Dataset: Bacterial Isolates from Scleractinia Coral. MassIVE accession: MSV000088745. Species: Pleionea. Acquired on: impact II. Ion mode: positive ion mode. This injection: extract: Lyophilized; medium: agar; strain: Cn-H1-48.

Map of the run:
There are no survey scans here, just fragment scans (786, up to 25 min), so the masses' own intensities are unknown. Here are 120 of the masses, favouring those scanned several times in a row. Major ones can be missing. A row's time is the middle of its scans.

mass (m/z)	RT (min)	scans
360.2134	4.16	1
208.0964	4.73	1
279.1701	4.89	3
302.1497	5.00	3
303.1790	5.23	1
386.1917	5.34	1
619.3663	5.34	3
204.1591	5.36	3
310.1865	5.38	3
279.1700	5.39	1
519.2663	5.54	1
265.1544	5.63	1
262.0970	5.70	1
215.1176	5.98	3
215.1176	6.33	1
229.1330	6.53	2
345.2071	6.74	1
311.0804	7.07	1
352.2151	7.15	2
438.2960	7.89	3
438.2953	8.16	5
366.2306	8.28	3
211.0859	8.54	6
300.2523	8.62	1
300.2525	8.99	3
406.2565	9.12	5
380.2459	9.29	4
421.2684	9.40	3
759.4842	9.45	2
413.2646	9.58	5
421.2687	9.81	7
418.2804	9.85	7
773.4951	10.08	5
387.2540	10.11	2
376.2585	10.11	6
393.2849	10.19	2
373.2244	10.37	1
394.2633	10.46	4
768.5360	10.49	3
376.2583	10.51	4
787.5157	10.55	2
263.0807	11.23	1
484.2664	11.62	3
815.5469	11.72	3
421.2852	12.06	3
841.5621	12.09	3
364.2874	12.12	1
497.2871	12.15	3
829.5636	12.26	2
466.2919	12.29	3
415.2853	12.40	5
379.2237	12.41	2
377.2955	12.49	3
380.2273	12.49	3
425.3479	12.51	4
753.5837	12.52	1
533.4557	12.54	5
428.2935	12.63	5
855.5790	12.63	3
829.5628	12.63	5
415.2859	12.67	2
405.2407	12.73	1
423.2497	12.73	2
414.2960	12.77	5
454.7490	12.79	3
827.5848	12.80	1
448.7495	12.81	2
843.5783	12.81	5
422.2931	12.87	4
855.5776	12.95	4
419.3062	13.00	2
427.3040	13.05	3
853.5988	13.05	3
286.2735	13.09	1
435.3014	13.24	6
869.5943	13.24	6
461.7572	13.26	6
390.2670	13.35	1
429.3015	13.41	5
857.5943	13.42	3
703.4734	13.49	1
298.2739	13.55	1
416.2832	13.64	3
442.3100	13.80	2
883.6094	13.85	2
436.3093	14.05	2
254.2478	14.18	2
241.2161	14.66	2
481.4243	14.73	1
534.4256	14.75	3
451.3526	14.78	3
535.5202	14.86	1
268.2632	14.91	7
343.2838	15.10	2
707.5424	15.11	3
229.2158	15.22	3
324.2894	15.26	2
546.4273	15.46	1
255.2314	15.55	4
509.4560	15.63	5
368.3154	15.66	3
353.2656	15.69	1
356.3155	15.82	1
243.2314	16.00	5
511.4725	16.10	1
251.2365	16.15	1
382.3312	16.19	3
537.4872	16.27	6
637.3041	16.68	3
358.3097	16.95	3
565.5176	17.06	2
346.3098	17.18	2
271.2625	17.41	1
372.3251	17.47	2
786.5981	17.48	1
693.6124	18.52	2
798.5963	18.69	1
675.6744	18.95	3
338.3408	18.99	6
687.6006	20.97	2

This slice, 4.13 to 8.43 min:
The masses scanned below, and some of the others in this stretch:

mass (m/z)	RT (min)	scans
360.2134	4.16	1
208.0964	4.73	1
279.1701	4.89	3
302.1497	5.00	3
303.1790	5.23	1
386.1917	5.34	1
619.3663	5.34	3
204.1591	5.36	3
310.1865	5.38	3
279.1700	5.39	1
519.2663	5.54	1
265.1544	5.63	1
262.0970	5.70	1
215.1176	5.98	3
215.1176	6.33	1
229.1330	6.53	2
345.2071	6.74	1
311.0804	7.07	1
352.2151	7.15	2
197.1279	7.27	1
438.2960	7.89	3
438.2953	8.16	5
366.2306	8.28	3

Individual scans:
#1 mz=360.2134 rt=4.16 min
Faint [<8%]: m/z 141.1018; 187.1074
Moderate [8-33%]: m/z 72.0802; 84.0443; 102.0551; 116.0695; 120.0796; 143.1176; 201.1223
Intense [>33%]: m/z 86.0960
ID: Likely formula C16H29N3O6 ([M+H]+, ion C16H30N3O6+). Confidence 0.95.
Assigned peaks: 72.0802 = C4H10N+; 84.0443 = C4H6NO+; 86.0960 = C5H12N+; 102.0551 = C4H8NO2+; 116.0695 = C5H10NO2+; 141.1018 = C7H13N2O+; 143.1176 = C7H15N2O+; 187.1074 = C8H15N2O3+; 201.1223 = C9H17N2O3+

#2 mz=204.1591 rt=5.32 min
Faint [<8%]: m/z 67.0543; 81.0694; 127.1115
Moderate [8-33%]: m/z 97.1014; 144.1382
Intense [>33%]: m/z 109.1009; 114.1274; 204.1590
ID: Likely formula C10H21NO3 ([M+H]+, ion C10H22NO3+). Confidence 0.98. Class: Carboxylic acids and derivatives.
Assigned peaks: 67.0543 = C5H7+; 81.0694 = C6H9+; 97.1014 = C7H13+; 109.1009 = C8H13+; 114.1274 = C7H16N+ loss of C3H6O3; 144.1382 = C8H18NO+ loss of C2H4O2; 204.1590 = C10H22NO3+ precursor
Candidates for C10H21NO3 [M+H]+, with the chance of each: CCCCCCC(N)C(O)C(=O)OC (in silico), p=11%; not listed, p=89%

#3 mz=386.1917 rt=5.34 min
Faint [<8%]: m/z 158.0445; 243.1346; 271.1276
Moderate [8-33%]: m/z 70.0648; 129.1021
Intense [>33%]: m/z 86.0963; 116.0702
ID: Likely formula C17H27N3O7 ([M+H]+, ion C17H28N3O7+). Confidence 0.98. Class: Carboxylic acids and derivatives.
Assigned peaks: 70.0648 = C4H8N+; 86.0963 = C5H12N+; 116.0702 = C5H10NO2+; 129.1021 = C6H13N2O+; 158.0445 = C6H8NO4+; 243.1346 = C11H19N2O4+; 271.1276 = C12H19N2O5+

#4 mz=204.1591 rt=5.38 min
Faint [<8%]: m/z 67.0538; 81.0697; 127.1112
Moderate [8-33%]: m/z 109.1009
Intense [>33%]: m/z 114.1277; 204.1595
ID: Likely formula C10H21NO3 ([M+H]+, ion C10H22NO3+). Confidence 0.98. Class: Carboxylic acids and derivatives.
Assigned peaks: 67.0538 = C5H7+; 109.1009 = C8H13+; 114.1277 = C7H16N+ loss of C3H6O3; 127.1112 = C8H15O+ loss of C2H7NO2; 204.1595 = C10H22NO3+ precursor
Candidates for C10H21NO3 [M+H]+, with the chance of each: CCCCCCC(N)C(O)C(=O)OC (in silico), p=11%; not listed, p=89%

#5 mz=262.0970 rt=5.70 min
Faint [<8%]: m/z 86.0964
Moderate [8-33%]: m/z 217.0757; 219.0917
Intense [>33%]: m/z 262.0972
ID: Likely formula C16H11N3O ([M+H]+, ion C16H12N3O+). Confidence 0.92.
Assigned peaks: 217.0757 = C15H9N2+ loss of CH3NO; 219.0917 = C15H11N2+ loss of HNCO; 262.0972 = C16H12N3O+ precursor

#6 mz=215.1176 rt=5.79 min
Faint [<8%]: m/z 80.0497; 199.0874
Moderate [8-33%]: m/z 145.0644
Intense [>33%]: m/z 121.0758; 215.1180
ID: Likely formula C13H14N2O ([M+H]+, ion C13H15N2O+). Confidence 0.96.
Assigned peaks: 80.0497 = C5H6N+; 121.0758 = C7H9N2+ loss of C6H6O; 145.0644 = C10H9O+ loss of C3H6N2; 199.0874 = C12H11N2O+ loss of CH4; 215.1180 = C13H15N2O+ precursor

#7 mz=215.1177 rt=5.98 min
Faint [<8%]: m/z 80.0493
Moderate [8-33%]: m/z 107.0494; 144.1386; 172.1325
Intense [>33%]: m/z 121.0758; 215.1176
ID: Likely formula C13H14N2O ([M+H]+, ion C13H15N2O+). Confidence 0.95.
Assigned peaks: 80.0493 = C5H6N+; 107.0494 = C7H7O+; 121.0758 = C7H9N2+ loss of C6H6O; 215.1176 = C13H15N2O+ precursor

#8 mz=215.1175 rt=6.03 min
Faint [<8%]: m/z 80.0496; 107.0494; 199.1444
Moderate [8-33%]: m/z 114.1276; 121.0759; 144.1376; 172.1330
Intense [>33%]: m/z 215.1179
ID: Likely formula C13H14N2O ([M+H]+, ion C13H15N2O+).

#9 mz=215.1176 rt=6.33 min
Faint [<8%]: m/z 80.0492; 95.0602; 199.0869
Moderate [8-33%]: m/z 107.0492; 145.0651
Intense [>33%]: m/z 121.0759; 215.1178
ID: Likely formula C13H14N2O ([M+H]+, ion C13H15N2O+). Confidence 0.96.
Assigned peaks: 80.0492 = C5H6N+; 95.0602 = C5H7N2+; 107.0492 = C7H7O+; 121.0759 = C7H9N2+ loss of C6H6O; 145.0651 = C10H9O+ loss of C3H6N2; 199.0869 = C12H11N2O+ loss of CH4; 215.1178 = C13H15N2O+ precursor

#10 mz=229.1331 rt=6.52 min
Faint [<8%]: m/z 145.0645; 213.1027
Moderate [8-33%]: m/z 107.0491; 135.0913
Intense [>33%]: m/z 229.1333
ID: Likely formula C14H16N2O ([M+H]+, ion C14H17N2O+). Confidence 0.96.
Assigned peaks: 107.0491 = C7H7O+; 135.0913 = C8H11N2+ loss of C6H6O; 145.0645 = C10H9O+ loss of C4H8N2; 213.1027 = C13H13N2O+ loss of CH4; 229.1333 = C14H17N2O+ precursor
Candidates for C14H16N2O [M+H]+, with the chance of each: Bacillipyrazine A, Cc1nc(C)c(Cc2ccc(O)cc2)nc1C, p=37%; not listed, p=63%

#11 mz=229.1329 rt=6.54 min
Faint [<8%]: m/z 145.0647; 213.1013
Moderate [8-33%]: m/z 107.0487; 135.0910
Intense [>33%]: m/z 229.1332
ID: Likely formula C14H16N2O ([M+H]+, ion C14H17N2O+). Confidence 0.96.
Assigned peaks: 107.0487 = C7H7O+; 135.0910 = C8H11N2+ loss of C6H6O; 145.0647 = C10H9O+ loss of C4H8N2; 213.1013 = C13H13N2O+ loss of CH4; 229.1332 = C14H17N2O+ precursor
Candidates for C14H16N2O [M+H]+, with the chance of each: Bacillipyrazine A, Cc1nc(C)c(Cc2ccc(O)cc2)nc1C, p=37%; not listed, p=63%

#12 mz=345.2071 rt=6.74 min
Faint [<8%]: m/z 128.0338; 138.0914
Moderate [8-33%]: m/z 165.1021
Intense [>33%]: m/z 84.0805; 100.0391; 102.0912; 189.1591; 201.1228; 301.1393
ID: By mass alone: 100.0391 C4H6NO2+, 84.0805 C5H10N+. Commonly read as 84.0805 (lysine or pipecolate immonium), though other structures fit. No formula scored well. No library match.

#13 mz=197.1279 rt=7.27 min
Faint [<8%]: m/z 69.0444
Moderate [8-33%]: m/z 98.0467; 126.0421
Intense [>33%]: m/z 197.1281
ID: Likely formula C10H16N2O2 ([M+H]+, ion C10H17N2O2+). Confidence 0.98.
Assigned peaks: 69.0444 = C3H5N2+; 126.0421 = C5H6N2O2+•; 197.1281 = C10H17N2O2+ precursor

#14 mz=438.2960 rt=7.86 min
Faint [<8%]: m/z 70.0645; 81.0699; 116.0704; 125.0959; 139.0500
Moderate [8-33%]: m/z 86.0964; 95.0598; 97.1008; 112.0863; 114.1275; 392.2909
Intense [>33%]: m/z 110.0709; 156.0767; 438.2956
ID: Likely formula C23H39N3O5 ([M+H]+, ion C23H40N3O5+). Confidence 0.93. Class: Carboxylic acids and derivatives.
Assigned peaks: 70.0645 = C4H8N+; 86.0964 = C5H12N+; 95.0598 = C5H7N2+; 97.1008 = C7H13+; 110.0709 = C5H8N3+; 112.0863 = C5H10N3+; 114.1275 = C7H16N+; 116.0704 = C5H10NO2+; 125.0959 = C8H13O+; 139.0500 = C6H7N2O2+; 156.0767 = C6H10N3O2+; 392.2909 = C22H38N3O3+ loss of CH2O2; 438.2956 = C23H40N3O5+ precursor
Candidates for C23H39N3O5 [M+H]+, with the chance of each: O=C(O)CCCCCCCCCCCCCCCC(=O)NC(Cc1cnc[nH]1)C(=O)O (in silico), p=12%; CCCCCCCCOC(=O)CCCCCCCC(=O)NC(Cc1cnc[nH]1)C(=O)O (in silico), p=4%; not listed, p=84%

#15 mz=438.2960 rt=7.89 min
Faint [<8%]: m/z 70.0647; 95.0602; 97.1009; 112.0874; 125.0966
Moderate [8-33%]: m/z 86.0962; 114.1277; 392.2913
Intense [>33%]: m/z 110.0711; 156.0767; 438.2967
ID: Likely formula C23H39N3O5 ([M+H]+, ion C23H40N3O5+). Confidence 0.94.
Assigned peaks: 70.0647 = C4H8N+; 86.0962 = C5H12N+; 95.0602 = C5H7N2+; 97.1009 = C7H13+; 110.0711 = C5H8N3+; 112.0874 = C5H10N3+; 114.1277 = C7H16N+; 125.0966 = C8H13O+; 156.0767 = C6H10N3O2+; 392.2913 = C22H38N3O3+ loss of CH2O2; 438.2967 = C23H40N3O5+ precursor
Candidates for C23H39N3O5 [M+H]+, with the chance of each: O=C(O)CCCCCCCCCCCCCCCC(=O)NC(Cc1cnc[nH]1)C(=O)O (in silico), p=12%; CCCCCCCCOC(=O)CCCCCCCC(=O)NC(Cc1cnc[nH]1)C(=O)O (in silico), p=4%; not listed, p=84%

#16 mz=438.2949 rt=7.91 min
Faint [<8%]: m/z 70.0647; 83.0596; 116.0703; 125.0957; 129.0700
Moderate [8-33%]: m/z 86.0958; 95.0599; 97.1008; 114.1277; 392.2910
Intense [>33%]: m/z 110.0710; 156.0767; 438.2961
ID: Likely formula C23H39N3O5 ([M+H]+, ion C23H40N3O5+). Confidence 0.94. Class: Carboxylic acids and derivatives.
Assigned peaks: 83.0596 = C4H7N2+; 86.0958 = C5H12N+; 95.0599 = C5H7N2+; 97.1008 = C7H13+; 110.0710 = C5H8N3+; 114.1277 = C7H16N+; 116.0703 = C5H10NO2+; 125.0957 = C8H13O+; 156.0767 = C6H10N3O2+; 392.2910 = C22H38N3O3+ loss of CH2O2; 438.2961 = C23H40N3O5+ precursor
Candidates for C23H39N3O5 [M+H]+, with the chance of each: O=C(O)CCCCCCCCCCCCCCCC(=O)NC(Cc1cnc[nH]1)C(=O)O (in silico), p=12%; CCCCCCCCOC(=O)CCCCCCCC(=O)NC(Cc1cnc[nH]1)C(=O)O (in silico), p=4%; not listed, p=84%

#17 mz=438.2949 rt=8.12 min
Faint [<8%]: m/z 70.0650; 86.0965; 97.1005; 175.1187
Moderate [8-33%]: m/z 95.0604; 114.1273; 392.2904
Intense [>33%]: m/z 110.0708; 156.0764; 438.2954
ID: Likely formula C23H39N3O5 ([M+H]+, ion C23H40N3O5+). Confidence 0.93. Class: Carboxylic acids and derivatives.
Assigned peaks: 70.0650 = C4H8N+; 86.0965 = C5H12N+; 95.0604 = C5H7N2+; 97.1005 = C7H13+; 110.0708 = C5H8N3+; 114.1273 = C7H16N+; 156.0764 = C6H10N3O2+; 392.2904 = C22H38N3O3+ loss of CH2O2; 438.2954 = C23H40N3O5+ precursor
Candidates for C23H39N3O5 [M+H]+, with the chance of each: O=C(O)CCCCCCCCCCCCCCCC(=O)NC(Cc1cnc[nH]1)C(=O)O (in silico), p=12%; CCCCCCCCOC(=O)CCCCCCCC(=O)NC(Cc1cnc[nH]1)C(=O)O (in silico), p=4%; not listed, p=84%

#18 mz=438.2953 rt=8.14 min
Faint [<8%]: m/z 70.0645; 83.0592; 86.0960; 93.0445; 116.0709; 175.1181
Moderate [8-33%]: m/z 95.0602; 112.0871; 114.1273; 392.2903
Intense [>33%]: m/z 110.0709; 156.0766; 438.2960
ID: Likely formula C23H39N3O5 ([M+H]+, ion C23H40N3O5+). Confidence 0.93. Class: Carboxylic acids and derivatives.
Assigned peaks: 70.0645 = C4H8N+; 86.0960 = C5H12N+; 95.0602 = C5H7N2+; 110.0709 = C5H8N3+; 112.0871 = C5H10N3+; 114.1273 = C7H16N+; 156.0766 = C6H10N3O2+; 392.2903 = C22H38N3O3+ loss of CH2O2; 438.2960 = C23H40N3O5+ precursor
Candidates for C23H39N3O5 [M+H]+, with the chance of each: O=C(O)CCCCCCCCCCCCCCCC(=O)NC(Cc1cnc[nH]1)C(=O)O (in silico), p=12%; CCCCCCCCOC(=O)CCCCCCCC(=O)NC(Cc1cnc[nH]1)C(=O)O (in silico), p=4%; not listed, p=84%

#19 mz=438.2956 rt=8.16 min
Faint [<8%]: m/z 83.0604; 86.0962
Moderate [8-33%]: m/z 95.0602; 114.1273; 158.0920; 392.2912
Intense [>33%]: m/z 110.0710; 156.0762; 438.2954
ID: Likely formula C23H39N3O5 ([M+H]+, ion C23H40N3O5+). Confidence 0.93. Class: Carboxylic acids and derivatives.
Assigned peaks: 83.0604 = C4H7N2+; 86.0962 = C5H12N+; 95.0602 = C5H7N2+; 110.0710 = C5H8N3+; 114.1273 = C7H16N+; 156.0762 = C6H10N3O2+; 158.0920 = C6H12N3O2+; 392.2912 = C22H38N3O3+ loss of CH2O2; 438.2954 = C23H40N3O5+ precursor
Candidates for C23H39N3O5 [M+H]+, with the chance of each: O=C(O)CCCCCCCCCCCCCCCC(=O)NC(Cc1cnc[nH]1)C(=O)O (in silico), p=12%; CCCCCCCCOC(=O)CCCCCCCC(=O)NC(Cc1cnc[nH]1)C(=O)O (in silico), p=4%; not listed, p=84%

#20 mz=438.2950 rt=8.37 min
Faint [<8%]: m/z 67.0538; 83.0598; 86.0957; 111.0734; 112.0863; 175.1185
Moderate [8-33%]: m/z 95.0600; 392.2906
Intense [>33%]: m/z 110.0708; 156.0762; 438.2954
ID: Likely formula C23H39N3O5 ([M+H]+, ion C23H40N3O5+). Confidence 0.95. Class: Carboxylic acids and derivatives.
Assigned peaks: 83.0598 = C4H7N2+; 95.0600 = C5H7N2+; 110.0708 = C5H8N3+; 112.0863 = C5H10N3+; 156.0762 = C6H10N3O2+; 392.2906 = C22H38N3O3+ loss of CH2O2; 438.2954 = C23H40N3O5+ precursor
Candidates for C23H39N3O5 [M+H]+, with the chance of each: O=C(O)CCCCCCCCCCCCCCCC(=O)NC(Cc1cnc[nH]1)C(=O)O (in silico), p=12%; CCCCCCCCOC(=O)CCCCCCCC(=O)NC(Cc1cnc[nH]1)C(=O)O (in silico), p=4%; not listed, p=84%

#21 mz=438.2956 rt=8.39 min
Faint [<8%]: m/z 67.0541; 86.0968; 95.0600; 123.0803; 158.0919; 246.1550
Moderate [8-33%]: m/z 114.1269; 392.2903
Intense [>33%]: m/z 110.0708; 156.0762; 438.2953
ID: Likely formula C23H39N3O5 ([M+H]+, ion C23H40N3O5+). Confidence 0.93. Class: Carboxylic acids and derivatives.
Assigned peaks: 86.0968 = C5H12N+; 95.0600 = C5H7N2+; 110.0708 = C5H8N3+; 114.1269 = C7H16N+; 156.0762 = C6H10N3O2+; 158.0919 = C6H12N3O2+; 392.2903 = C22H38N3O3+ loss of CH2O2; 438.2953 = C23H40N3O5+ precursor
Candidates for C23H39N3O5 [M+H]+, with the chance of each: O=C(O)CCCCCCCCCCCCCCCC(=O)NC(Cc1cnc[nH]1)C(=O)O (in silico), p=12%; CCCCCCCCOC(=O)CCCCCCCC(=O)NC(Cc1cnc[nH]1)C(=O)O (in silico), p=4%; not listed, p=84%

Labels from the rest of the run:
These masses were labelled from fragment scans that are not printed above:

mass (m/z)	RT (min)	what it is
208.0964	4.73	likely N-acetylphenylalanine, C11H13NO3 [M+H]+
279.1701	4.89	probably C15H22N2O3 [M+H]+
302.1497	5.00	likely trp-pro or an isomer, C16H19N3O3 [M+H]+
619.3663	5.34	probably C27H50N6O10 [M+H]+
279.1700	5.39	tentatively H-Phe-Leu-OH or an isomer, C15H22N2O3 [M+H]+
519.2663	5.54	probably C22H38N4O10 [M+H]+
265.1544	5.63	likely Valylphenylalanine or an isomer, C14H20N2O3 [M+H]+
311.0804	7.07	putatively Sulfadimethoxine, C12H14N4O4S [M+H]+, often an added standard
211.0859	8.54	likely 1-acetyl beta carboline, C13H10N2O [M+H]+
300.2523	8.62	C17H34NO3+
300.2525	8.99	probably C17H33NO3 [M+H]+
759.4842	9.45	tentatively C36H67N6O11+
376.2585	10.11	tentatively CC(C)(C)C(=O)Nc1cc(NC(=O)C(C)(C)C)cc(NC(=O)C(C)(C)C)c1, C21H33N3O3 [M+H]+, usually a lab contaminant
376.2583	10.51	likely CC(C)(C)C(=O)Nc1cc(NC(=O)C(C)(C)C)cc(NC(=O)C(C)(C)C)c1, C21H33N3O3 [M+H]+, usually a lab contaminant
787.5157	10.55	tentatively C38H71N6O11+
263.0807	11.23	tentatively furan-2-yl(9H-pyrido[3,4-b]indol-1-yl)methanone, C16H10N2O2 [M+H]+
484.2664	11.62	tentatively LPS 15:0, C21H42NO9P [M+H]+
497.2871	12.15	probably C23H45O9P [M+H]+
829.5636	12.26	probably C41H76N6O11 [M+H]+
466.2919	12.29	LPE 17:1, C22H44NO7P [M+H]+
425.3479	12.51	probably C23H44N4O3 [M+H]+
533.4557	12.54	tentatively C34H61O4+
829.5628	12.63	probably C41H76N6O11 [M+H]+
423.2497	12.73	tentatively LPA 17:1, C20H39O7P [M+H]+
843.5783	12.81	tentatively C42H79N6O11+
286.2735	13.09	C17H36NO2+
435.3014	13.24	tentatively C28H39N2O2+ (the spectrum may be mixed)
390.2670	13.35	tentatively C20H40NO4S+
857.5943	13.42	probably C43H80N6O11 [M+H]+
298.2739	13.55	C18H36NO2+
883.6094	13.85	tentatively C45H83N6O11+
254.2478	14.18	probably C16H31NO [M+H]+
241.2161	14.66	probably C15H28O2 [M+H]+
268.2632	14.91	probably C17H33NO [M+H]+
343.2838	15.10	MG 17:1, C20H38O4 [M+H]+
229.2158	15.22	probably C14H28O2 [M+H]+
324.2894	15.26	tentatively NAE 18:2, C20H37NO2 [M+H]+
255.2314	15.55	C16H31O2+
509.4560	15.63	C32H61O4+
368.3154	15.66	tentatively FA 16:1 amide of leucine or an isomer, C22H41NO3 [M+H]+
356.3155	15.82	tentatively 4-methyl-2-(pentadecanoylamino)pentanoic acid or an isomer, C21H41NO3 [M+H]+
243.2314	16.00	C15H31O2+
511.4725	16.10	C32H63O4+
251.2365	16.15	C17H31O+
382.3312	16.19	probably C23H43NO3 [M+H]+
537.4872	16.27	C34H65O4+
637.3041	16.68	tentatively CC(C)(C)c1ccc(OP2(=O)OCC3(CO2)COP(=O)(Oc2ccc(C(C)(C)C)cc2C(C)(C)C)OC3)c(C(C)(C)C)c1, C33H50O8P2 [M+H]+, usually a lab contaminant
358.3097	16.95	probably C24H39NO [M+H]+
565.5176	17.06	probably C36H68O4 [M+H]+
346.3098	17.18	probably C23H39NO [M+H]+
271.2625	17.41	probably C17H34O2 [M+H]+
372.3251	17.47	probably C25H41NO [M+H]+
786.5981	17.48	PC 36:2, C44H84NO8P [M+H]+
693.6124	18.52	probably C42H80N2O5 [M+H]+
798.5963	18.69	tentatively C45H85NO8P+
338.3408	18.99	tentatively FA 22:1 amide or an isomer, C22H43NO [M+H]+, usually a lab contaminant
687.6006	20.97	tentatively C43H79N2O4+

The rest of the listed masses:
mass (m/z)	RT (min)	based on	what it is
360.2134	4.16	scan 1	probably C16H29N3O6 [M+H]+
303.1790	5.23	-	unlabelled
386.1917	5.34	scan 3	probably C17H27N3O7 [M+H]+
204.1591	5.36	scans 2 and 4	probably C10H21NO3 [M+H]+
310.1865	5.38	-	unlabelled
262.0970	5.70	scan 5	probably C16H11N3O [M+H]+
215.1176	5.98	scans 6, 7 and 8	probably C13H14N2O [M+H]+
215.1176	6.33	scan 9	probably C13H14N2O [M+H]+
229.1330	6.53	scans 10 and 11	probably C14H16N2O [M+H]+
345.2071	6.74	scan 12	unlabelled
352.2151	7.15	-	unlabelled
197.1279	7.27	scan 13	probably C10H16N2O2 [M+H]+
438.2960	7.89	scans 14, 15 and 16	probably C23H39N3O5 [M+H]+
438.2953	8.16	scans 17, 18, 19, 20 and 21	probably C23H39N3O5 [M+H]+
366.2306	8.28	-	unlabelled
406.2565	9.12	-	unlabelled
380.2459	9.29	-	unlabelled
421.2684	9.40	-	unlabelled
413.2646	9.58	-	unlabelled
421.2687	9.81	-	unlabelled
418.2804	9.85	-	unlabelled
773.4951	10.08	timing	probably [2M+Na]+ of the molecule that gives 376.2585 (C21H33N3O3), usually a lab contaminant
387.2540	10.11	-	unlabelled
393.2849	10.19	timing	probably [M+NH4]+ of the molecule that gives 376.2585 (C21H33N3O3), usually a lab contaminant
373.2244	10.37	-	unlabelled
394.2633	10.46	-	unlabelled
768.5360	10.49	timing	probably [2M+NH4]+ of the molecule that gives 376.2583 (C21H33N3O3), usually a lab contaminant
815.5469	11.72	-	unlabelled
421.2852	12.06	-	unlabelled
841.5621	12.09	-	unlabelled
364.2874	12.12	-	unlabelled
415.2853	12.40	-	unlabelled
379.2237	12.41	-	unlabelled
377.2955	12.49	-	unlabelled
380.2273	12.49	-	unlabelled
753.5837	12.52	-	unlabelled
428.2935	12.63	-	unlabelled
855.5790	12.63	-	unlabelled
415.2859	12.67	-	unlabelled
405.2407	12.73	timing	probably [M+H-H2O]+ of the molecule that gives 423.2497 (tentatively LPA 17:1)
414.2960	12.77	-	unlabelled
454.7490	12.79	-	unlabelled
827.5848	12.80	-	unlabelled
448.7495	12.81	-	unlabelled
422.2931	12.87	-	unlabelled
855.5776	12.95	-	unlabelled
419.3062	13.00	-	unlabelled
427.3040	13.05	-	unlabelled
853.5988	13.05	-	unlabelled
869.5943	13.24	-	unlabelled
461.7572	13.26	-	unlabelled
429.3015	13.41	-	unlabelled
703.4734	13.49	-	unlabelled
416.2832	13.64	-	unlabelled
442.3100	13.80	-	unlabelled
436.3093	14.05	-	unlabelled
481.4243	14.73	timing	probably [2M+H]+ of the molecule that gives 241.2161 (C15H28O2)
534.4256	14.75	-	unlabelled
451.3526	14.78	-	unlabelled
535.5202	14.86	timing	probably [2M+H]+ of the molecule that gives 268.2632 (C17H33NO)
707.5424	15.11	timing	probably [2M+Na]+ of the molecule that gives 343.2838 (MG 17:1)
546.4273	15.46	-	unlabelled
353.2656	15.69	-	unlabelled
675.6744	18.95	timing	probably [2M+H]+ of the molecule that gives 338.3408 (tentatively FA 22:1 amide or an isomer), usually a lab contaminant

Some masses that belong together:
- At 10.11 min, 3 masses probably come from one molecule, tentatively CC(C)(C)C(=O)Nc1cc(NC(=O)C(C)(C)C)cc(NC(=O)C(C)(C)C)c1 (C21H33N3O3), usually a lab contaminant: 376.2585 [M+H]+, 393.2849 [M+NH4]+ and 773.4951 [2M+Na]+.
- At 10.51 min, 2 masses probably come from one molecule, likely CC(C)(C)C(=O)Nc1cc(NC(=O)C(C)(C)C)cc(NC(=O)C(C)(C)C)c1 (C21H33N3O3), usually a lab contaminant: 376.2583 [M+H]+ and 768.5360 [2M+NH4]+.
- At 12.73 min, 2 masses probably come from one molecule, tentatively LPA 17:1 (C20H39O7P): 423.2497 [M+H]+ and 405.2407 [M+H-H2O]+.
- At 14.66 min, 2 masses probably come from one molecule, C15H28O2: 241.2161 [M+H]+ and 481.4243 [2M+H]+.
- At 14.91 min, 2 masses probably come from one molecule, C17H33NO: 268.2632 [M+H]+ and 535.5202 [2M+H]+.
- At 15.10 min, 2 masses probably come from one molecule, MG 17:1 (C20H38O4): 343.2838 [M+H]+ and 707.5424 [2M+Na]+.
- At 18.99 min, 2 masses probably come from one molecule, tentatively FA 22:1 amide or an isomer (C22H43NO), usually a lab contaminant: 338.3408 [M+H]+ and 675.6744 [2M+H]+.